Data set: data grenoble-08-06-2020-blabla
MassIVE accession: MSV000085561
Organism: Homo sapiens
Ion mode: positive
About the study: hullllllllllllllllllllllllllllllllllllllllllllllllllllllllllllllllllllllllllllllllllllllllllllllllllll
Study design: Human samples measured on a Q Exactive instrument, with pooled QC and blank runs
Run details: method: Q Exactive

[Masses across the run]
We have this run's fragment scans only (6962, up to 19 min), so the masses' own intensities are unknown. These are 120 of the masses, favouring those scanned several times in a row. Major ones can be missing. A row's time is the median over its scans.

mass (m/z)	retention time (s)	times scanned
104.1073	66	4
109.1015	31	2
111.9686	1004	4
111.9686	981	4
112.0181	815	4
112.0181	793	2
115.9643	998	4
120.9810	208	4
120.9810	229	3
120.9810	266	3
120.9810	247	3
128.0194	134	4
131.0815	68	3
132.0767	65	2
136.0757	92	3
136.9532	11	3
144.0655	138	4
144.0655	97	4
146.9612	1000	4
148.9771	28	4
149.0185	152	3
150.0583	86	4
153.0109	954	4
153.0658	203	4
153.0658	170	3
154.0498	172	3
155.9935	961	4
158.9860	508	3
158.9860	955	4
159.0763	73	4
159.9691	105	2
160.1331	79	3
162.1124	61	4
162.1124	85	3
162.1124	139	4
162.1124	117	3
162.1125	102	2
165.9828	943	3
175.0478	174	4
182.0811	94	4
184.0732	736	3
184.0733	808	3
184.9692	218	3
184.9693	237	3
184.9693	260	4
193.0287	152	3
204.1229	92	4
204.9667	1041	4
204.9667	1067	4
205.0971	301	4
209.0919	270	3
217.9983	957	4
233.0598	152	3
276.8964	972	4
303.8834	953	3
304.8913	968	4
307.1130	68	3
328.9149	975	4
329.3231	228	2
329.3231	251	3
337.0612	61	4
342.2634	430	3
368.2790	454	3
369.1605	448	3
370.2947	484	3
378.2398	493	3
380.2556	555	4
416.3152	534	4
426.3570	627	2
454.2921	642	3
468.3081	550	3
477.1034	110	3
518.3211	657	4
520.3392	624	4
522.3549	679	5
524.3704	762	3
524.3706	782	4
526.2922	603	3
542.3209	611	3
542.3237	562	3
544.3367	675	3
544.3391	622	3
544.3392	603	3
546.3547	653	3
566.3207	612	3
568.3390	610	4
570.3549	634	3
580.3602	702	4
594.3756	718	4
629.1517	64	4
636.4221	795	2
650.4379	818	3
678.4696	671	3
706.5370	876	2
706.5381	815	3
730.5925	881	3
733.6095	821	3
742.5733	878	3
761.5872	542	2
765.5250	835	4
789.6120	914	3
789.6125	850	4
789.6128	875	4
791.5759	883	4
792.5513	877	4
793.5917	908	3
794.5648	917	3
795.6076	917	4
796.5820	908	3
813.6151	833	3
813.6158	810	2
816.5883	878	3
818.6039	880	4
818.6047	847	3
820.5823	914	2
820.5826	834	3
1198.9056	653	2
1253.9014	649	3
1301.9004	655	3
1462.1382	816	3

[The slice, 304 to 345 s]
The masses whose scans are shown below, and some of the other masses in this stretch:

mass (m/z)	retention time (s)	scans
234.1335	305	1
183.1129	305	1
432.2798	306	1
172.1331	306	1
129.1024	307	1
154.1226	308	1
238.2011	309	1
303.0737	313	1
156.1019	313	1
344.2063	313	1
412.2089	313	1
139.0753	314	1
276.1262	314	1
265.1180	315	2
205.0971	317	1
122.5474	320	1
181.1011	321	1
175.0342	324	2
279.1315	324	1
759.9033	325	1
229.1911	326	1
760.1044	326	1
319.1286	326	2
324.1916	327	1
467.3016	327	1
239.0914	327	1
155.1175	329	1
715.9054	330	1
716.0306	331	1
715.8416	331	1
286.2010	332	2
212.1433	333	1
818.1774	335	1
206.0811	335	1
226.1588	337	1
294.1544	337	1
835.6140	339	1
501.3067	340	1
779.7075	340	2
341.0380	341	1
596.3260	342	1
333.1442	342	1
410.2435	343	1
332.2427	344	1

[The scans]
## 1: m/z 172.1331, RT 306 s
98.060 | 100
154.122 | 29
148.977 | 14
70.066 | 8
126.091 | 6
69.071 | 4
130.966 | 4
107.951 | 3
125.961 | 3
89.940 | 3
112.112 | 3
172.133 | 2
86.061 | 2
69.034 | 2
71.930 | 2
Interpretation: C9H18NO2+; most likely C9H17NO2 as [M+H]+. No structure assigned.
Peak formulas, by exact mass: 69.071 = C5H9+; 70.066 = C4H8N+; 98.060 = C5H8NO+; 126.091 = C7H12NO+; 154.122 = C9H16NO+; 172.133 = C9H18NO2+ precursor

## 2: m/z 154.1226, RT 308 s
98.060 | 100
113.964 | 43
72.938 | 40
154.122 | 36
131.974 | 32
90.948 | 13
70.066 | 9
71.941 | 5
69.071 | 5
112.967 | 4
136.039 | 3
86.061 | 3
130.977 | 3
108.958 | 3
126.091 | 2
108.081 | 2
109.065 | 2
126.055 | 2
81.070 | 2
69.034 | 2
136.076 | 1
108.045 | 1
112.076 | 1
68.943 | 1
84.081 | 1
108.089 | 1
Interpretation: The ion is C9H16NO+.

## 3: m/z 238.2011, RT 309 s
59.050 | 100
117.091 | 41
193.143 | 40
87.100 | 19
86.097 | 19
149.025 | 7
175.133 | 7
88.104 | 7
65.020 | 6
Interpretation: C11H28NO4+; most likely C11H24O4 as [M+NH4]+. No structure assigned. Likely class: Organooxygen compounds.
Peak formulas, by exact mass: 59.050 = C3H7O+; 117.091 = C6H13O2+; 175.133 = C9H19O3+; 193.143 = C9H21O4+

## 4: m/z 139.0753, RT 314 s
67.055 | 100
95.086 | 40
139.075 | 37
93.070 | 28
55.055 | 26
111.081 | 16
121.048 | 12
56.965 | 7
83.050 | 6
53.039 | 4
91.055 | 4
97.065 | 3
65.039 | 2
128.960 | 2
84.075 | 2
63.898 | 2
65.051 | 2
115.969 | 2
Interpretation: The ion is C8H11O2+.
Peak formulas, by exact mass: 53.039 = C4H5+; 55.055 = C4H7+; 67.055 = C5H7+; 83.050 = C5H7O+; 93.070 = C7H9+; 95.086 = C7H11+; 111.081 = C7H11O+; 139.075 = C8H11O2+ precursor

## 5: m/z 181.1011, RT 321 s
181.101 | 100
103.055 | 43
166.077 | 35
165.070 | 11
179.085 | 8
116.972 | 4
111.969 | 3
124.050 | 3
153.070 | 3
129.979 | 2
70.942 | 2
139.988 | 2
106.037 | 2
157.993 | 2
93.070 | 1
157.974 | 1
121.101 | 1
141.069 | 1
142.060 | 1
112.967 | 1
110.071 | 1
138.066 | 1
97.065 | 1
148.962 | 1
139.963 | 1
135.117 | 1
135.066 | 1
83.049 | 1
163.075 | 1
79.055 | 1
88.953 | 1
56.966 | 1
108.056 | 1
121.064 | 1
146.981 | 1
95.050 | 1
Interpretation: Best ion formula, uncertain: C14H13+.
Peak formulas, by exact mass: 103.055 = C8H7+; 153.070 = C12H9+; 165.070 = C13H9+; 166.077 = C13H10+•; 181.101 = C14H13+ precursor
Candidates, with the chance of each: 1,1-diphenylethanol, CC(O)(c1ccccc1)c1ccccc1 as [M+H-H2O]+ 0.10; Stilbene, C(=Cc1ccccc1)c1ccccc1 as [M+H]+ 0.04; not listed 0.86

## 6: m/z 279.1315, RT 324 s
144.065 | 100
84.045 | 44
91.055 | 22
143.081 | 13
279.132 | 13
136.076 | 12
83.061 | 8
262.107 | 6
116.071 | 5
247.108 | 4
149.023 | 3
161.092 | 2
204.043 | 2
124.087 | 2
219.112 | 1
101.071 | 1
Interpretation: The ion is C12H20N2NaO4+. Likely class: Carboxylic acids and derivatives. Another ion of the same compound would help confirm this.
Peak formulas, by exact mass: 83.061 = C4H7N2+; 84.045 = C4H6NO+; 91.055 = C7H7+; 116.071 = C5H10NO2+; 136.076 = C8H10NO+; 143.081 = C6H11N2O2+; 144.065 = C6H10NO3+; 279.132 = C12H20N2NaO4+ precursor

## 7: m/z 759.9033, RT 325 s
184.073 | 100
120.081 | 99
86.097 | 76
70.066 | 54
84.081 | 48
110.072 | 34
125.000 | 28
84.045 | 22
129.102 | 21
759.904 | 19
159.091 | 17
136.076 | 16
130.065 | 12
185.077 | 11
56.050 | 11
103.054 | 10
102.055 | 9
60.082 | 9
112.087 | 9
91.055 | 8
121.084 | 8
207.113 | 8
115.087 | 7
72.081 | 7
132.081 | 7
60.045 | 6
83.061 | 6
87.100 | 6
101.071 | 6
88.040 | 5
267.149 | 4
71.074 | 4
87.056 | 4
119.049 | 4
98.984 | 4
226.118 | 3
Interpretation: Small ions: 136.076 C8H10NO+, 132.081 C9H10N+, 130.065 C9H8N+, 129.102 C6H13N2O+, 120.081 C8H10N+, 115.087 C5H11N2O+, 112.087 C5H10N3+, 110.072 C5H8N3+, 103.054 C8H7+, 102.055 C4H8NO2+, 101.071 C4H9N2O+, 91.055 C7H7+, 88.040 C3H6NO2+, 86.097 C5H12N+, 84.081 C5H10N+, 84.045 C4H6NO+, 83.061 C4H7N2+, 72.081 C4H10N+, 70.066 C4H8N+, 60.082 C3H10N+. No formula scored well. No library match.

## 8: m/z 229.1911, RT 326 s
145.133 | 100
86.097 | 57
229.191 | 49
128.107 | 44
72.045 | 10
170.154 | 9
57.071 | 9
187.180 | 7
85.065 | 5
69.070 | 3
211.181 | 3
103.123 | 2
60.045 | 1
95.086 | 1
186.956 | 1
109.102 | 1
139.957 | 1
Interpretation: C12H25N2O2+; most likely C12H24N2O2 as [M+H]+. No structure assigned. Likely class: Carboximidic acids and derivatives.
Peak formulas, by exact mass: 57.071 = C4H9+; 72.045 = C3H6NO+; 85.065 = C5H9O+; 86.097 = C5H12N+; 128.107 = C7H14NO+; 145.133 = C7H17N2O+; 170.154 = C10H20NO+; 229.191 = C12H25N2O2+ precursor
Candidates for C12H24N2O2 [M+H]+, with the chance of each: CCCCC(=O)NCCCCCNC(C)=O (in silico) 0.16; CC(=O)NCCCCCNC(=O)CC(C)C (in silico) 0.07; not listed 0.77

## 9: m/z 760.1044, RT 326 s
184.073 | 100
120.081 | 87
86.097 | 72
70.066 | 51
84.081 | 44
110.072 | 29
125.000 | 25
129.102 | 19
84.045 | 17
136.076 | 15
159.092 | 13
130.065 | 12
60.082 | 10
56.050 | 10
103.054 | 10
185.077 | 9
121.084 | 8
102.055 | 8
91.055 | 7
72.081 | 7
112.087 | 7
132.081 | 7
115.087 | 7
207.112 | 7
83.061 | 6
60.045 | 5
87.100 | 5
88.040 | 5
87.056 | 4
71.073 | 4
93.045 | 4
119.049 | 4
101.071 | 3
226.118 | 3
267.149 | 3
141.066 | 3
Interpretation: Small ions: 159.092 C10H11N2+, 136.076 C8H10NO+, 132.081 C9H10N+, 130.065 C9H8N+, 129.102 C6H13N2O+, 120.081 C8H10N+, 115.087 C5H11N2O+, 112.087 C5H10N3+, 110.072 C5H8N3+, 103.054 C8H7+, 102.055 C4H8NO2+, 91.055 C7H7+, 86.097 C5H12N+, 84.081 C5H10N+, 84.045 C4H6NO+, 83.061 C4H7N2+, 72.081 C4H10N+, 70.066 C4H8N+, 60.082 C3H10N+, 60.045 C2H6NO+, 56.050 C3H6N+. No formula scored well. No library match.

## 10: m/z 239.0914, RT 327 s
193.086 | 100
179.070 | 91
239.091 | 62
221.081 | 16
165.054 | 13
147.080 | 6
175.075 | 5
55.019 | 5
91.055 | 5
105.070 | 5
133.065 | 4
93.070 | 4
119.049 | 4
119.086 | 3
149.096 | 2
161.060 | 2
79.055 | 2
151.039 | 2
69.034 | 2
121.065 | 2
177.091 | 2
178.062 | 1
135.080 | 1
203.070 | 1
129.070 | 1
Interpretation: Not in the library, but it fragments like 7,8-dihydroxy-3,5,7-trimethyl-8H-isochromen-6-one (CC1=CC2=C(C)C(=O)C(C)(O)C(O)C2=CO1) offset by +15.9949 = +O. 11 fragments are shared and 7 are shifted. That gives C12H14O5 ([M+H]+). The link is tentative.
Peak formulas, by exact mass: 55.019 = C3H3O+; 79.055 = C6H7+; 91.055 = C7H7+; 93.070 = C7H9+; 105.070 = C8H9+; 119.049 = C8H7O+; 119.086 = C9H11+; 121.065 = C8H9O+; 129.070 = C10H9+; 133.065 = C9H9O+; 135.080 = C9H11O+; 147.080 = C10H11O+; 149.096 = C10H13O+; 161.060 = C10H9O2+; 175.075 = C11H11O2+; 177.091 = C11H13O2+; 179.070 = C10H11O3+; 193.086 = C11H13O3+; 221.081 = C12H13O4+; 239.091 = C12H15O5+ precursor

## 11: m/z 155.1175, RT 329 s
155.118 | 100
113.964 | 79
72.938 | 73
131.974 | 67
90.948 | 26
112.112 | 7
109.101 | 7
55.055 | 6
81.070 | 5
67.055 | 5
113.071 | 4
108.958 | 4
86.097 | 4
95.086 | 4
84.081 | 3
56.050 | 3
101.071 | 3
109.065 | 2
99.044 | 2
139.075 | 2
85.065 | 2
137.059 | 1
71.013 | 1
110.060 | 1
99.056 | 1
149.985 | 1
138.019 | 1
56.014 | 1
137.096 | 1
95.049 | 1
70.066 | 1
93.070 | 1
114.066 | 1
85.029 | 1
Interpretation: The ion is C8H15N2O+. Another ion of the same compound would help confirm this. Some main peaks are unassigned, so the spectrum may be mixed.

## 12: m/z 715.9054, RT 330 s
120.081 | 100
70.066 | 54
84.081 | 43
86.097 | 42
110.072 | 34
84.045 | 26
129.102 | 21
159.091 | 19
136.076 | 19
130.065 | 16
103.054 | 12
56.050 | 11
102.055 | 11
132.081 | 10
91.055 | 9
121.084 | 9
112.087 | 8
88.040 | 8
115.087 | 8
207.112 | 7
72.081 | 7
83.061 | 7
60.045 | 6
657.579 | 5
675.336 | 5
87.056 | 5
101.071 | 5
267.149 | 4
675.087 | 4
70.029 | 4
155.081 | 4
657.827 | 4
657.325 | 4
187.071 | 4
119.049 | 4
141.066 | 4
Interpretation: Small ions: 136.076 C8H10NO+, 132.081 C9H10N+, 130.065 C9H8N+, 129.102 C6H13N2O+, 120.081 C8H10N+, 115.087 C5H11N2O+, 112.087 C5H10N3+, 110.072 C5H8N3+, 103.054 C8H7+, 102.055 C4H8NO2+, 91.055 C7H7+, 88.040 C3H6NO2+, 86.097 C5H12N+, 84.081 C5H10N+, 84.045 C4H6NO+, 83.061 C4H7N2+, 72.081 C4H10N+, 70.066 C4H8N+, 60.045 C2H6NO+. No formula scored well. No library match.

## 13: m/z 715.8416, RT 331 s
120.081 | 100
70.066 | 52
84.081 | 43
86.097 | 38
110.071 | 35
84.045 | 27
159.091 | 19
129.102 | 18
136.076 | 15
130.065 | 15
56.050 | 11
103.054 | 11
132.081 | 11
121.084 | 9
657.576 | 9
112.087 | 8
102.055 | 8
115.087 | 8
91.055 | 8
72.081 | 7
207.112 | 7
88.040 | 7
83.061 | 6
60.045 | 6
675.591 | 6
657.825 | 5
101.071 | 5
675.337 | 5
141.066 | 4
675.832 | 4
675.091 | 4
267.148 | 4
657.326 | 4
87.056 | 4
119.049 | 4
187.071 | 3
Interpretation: Small ions: 132.081 C9H10N+, 130.065 C9H8N+, 129.102 C6H13N2O+, 120.081 C8H10N+, 115.087 C5H11N2O+, 112.087 C5H10N3+, 110.071 C5H8N3+, 103.054 C8H7+, 102.055 C4H8NO2+, 101.071 C4H9N2O+, 91.055 C7H7+, 88.040 C3H6NO2+, 86.097 C5H12N+, 84.081 C5H10N+, 84.045 C4H6NO+, 83.061 C4H7N2+, 72.081 C4H10N+, 70.066 C4H8N+, 60.045 C2H6NO+. No formula scored well. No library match.

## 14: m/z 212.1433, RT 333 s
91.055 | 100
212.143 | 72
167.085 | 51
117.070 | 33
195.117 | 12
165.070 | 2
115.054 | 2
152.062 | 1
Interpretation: The ion is C15H18N+. Likely class: Benzene and substituted derivatives.
Peak formulas, by exact mass: 91.055 = C7H7+; 117.070 = C9H9+; 167.085 = C13H11+; 195.117 = C15H15+; 212.143 = C15H18N+ precursor

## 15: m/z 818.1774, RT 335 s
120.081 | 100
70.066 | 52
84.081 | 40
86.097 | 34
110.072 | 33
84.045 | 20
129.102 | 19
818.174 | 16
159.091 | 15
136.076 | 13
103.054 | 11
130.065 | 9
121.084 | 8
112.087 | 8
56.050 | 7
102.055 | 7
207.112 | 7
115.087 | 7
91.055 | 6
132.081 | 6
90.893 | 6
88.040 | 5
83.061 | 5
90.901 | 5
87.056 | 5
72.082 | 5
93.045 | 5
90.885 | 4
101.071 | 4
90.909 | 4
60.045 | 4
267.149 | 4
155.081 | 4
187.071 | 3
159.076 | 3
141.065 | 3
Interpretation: Small ions: 136.076 C8H10NO+, 132.081 C9H10N+, 130.065 C9H8N+, 129.102 C6H13N2O+, 120.081 C8H10N+, 115.087 C5H11N2O+, 112.087 C5H10N3+, 110.072 C5H8N3+, 103.054 C8H7+, 102.055 C4H8NO2+, 91.055 C7H7+, 88.040 C3H6NO2+, 86.097 C5H12N+, 84.081 C5H10N+, 84.045 C4H6NO+, 83.061 C4H7N2+, 70.066 C4H8N+. No formula scored well. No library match.

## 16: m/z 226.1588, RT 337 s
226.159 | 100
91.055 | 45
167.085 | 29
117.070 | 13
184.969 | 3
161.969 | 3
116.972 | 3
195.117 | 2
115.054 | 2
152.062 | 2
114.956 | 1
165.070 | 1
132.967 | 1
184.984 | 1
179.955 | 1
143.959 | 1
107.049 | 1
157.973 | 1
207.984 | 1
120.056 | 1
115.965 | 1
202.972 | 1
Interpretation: The ion is C16H20N+. Likely class: Benzene and substituted derivatives.
Peak formulas, by exact mass: 91.055 = C7H7+; 117.070 = C9H9+; 167.085 = C13H11+; 195.117 = C15H15+; 226.159 = C16H20N+ precursor

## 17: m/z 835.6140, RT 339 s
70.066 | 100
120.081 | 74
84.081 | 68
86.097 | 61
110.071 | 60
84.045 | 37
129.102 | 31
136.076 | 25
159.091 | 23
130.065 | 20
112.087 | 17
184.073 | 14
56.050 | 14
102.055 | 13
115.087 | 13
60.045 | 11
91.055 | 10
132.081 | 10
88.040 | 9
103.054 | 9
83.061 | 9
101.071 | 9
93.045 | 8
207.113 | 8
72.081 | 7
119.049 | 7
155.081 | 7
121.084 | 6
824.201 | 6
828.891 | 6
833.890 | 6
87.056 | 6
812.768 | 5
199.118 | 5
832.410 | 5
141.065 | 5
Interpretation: Small ions: 132.081 C9H10N+, 130.065 C9H8N+, 129.102 C6H13N2O+, 120.081 C8H10N+, 115.087 C5H11N2O+, 112.087 C5H10N3+, 110.071 C5H8N3+, 103.054 C8H7+, 102.055 C4H8NO2+, 101.071 C4H9N2O+, 93.045 C5H5N2+, 91.055 C7H7+, 88.040 C3H6NO2+, 87.056 C3H7N2O+, 86.097 C5H12N+, 84.081 C5H10N+, 84.045 C4H6NO+, 83.061 C4H7N2+, 72.081 C4H10N+, 70.066 C4H8N+, 60.045 C2H6NO+, 56.050 C3H6N+. No formula scored well. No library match.

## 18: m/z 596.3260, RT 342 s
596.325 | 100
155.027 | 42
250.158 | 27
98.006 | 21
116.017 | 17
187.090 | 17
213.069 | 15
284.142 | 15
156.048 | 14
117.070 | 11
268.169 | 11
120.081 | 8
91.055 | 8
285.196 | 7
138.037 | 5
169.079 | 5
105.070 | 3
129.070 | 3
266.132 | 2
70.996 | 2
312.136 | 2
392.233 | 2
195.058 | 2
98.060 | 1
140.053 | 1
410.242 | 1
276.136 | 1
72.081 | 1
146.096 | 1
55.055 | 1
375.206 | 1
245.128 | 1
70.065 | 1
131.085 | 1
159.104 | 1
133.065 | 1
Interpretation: [M+H]+ of C32H45N5O4S; best candidate, uncertain: CC(C)C(NC(=O)N(C)Cc1csc(C(C)(C)O)n1)C(=O)NC(Cc1ccccc1)CC(O)C(N)Cc1ccccc1.
Peak formulas, by exact mass: 70.996 = C3H3S+; 91.055 = C7H7+; 98.006 = C4H4NS+; 105.070 = C8H9+; 116.017 = C4H6NOS+; 117.070 = C9H9+; 120.081 = C8H10N+; 129.070 = C10H9+; 138.037 = C7H8NS+; 155.027 = C6H7N2OS+; 156.048 = C7H10NOS+; 169.079 = C8H13N2S+; 187.090 = C8H15N2OS+; 250.158 = C10H24N3O2S+; 284.142 = C18H20O3+•; 285.196 = C18H25N2O+; 312.136 = C17H18N3O3+; 596.325 = C32H46N5O4S+ precursor
Candidates for C32H45N5O4S [M+H]+, with the chance of each: CC(C)C(NC(=O)N(C)Cc1csc(C(C)(C)O)n1)C(=O)NC(Cc1ccccc1)CC(O)C(N)Cc1ccccc1 0.52; CC(C)C1=NC(CN(C)C(=O)NC(C(=O)NC(Cc2ccccc2)CC(O)C(N)Cc2ccccc2)C(C)C)=CS1=O 0.04; CC(C)c1scc(CN(C)C(=O)NC(C(=O)NC(Cc2ccccc2)CC(O)C(N)Cc2ccccc2)C(C)C)[n+]1[O-] 0.03; not listed 0.41

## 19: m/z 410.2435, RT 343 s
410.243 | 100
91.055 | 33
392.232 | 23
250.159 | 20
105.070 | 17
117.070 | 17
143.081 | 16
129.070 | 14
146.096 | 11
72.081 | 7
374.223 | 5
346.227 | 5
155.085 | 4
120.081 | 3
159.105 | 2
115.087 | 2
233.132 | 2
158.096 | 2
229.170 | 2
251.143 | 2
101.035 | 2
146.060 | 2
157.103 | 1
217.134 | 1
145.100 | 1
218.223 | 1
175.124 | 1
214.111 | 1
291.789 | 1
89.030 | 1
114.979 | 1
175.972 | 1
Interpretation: C24H32N3O3+; most likely C24H31N3O3 as [M+H]+. No structure assigned.
Peak formulas, by exact mass: 72.081 = C4H10N+; 91.055 = C7H7+; 101.035 = C3H5N2O2+; 105.070 = C8H9+; 115.087 = C5H11N2O+; 117.070 = C9H9+; 120.081 = C8H10N+; 129.070 = C10H9+; 143.081 = C6H11N2O2+; 146.060 = C9H8NO+; 146.096 = C10H12N+; 155.085 = C12H11+; 158.096 = C11H12N+; 229.170 = C15H21N2+; 346.227 = C20H30N2O3+•; 374.223 = C24H28N3O+; 410.243 = C24H32N3O3+ precursor

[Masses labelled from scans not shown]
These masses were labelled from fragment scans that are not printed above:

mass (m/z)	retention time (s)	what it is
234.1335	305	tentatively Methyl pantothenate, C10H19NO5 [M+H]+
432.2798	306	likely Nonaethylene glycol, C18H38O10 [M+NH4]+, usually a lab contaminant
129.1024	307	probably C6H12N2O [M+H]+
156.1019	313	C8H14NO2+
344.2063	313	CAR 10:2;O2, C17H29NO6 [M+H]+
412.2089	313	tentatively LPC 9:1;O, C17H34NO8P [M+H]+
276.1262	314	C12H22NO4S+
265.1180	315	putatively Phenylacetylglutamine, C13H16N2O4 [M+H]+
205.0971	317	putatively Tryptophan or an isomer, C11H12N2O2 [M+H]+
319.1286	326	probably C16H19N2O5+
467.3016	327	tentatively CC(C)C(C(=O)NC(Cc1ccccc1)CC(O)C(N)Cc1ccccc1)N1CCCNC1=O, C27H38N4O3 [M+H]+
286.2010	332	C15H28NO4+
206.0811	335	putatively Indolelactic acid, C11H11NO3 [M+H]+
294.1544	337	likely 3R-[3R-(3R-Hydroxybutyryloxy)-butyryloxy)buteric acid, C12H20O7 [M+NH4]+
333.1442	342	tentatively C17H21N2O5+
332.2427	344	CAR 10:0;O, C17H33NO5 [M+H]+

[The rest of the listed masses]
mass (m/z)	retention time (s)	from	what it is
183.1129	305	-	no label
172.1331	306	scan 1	probably C9H17NO2 [M+H]+
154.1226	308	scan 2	probably C9H16NO+
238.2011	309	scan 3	probably C11H24O4 [M+NH4]+
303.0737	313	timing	probably [M+K]+ of the molecule that gives 265.1180 (putatively Phenylacetylglutamine)
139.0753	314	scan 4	C8H11O2+
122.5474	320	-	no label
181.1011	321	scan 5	tentatively C14H13+
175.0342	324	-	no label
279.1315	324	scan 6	probably C12H20N2NaO4+
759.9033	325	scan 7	no label
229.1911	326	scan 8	probably C12H24N2O2 [M+H]+
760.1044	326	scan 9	no label
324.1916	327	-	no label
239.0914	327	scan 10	probably C12H14O5 [M+H]+
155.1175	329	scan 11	probably C8H15N2O+ (the spectrum may be mixed)
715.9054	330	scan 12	no label
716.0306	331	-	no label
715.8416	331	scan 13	no label
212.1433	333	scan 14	C15H18N+
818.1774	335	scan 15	no label
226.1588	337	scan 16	C16H20N+
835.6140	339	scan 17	no label
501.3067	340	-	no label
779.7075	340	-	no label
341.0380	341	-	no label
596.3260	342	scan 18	tentatively CC(C)C(NC(=O)N(C)Cc1csc(C(C)(C)O)n1)C(=O)NC(Cc1ccccc1)CC(O)C(N)Cc1ccccc1, C32H45N5O4S [M+H]+
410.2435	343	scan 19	probably C24H31N3O3 [M+H]+

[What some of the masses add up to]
- At 315 s, 2 masses probably come from one molecule, putatively Phenylacetylglutamine (C13H16N2O4): 265.1180 [M+H]+ and 303.0737 [M+K]+.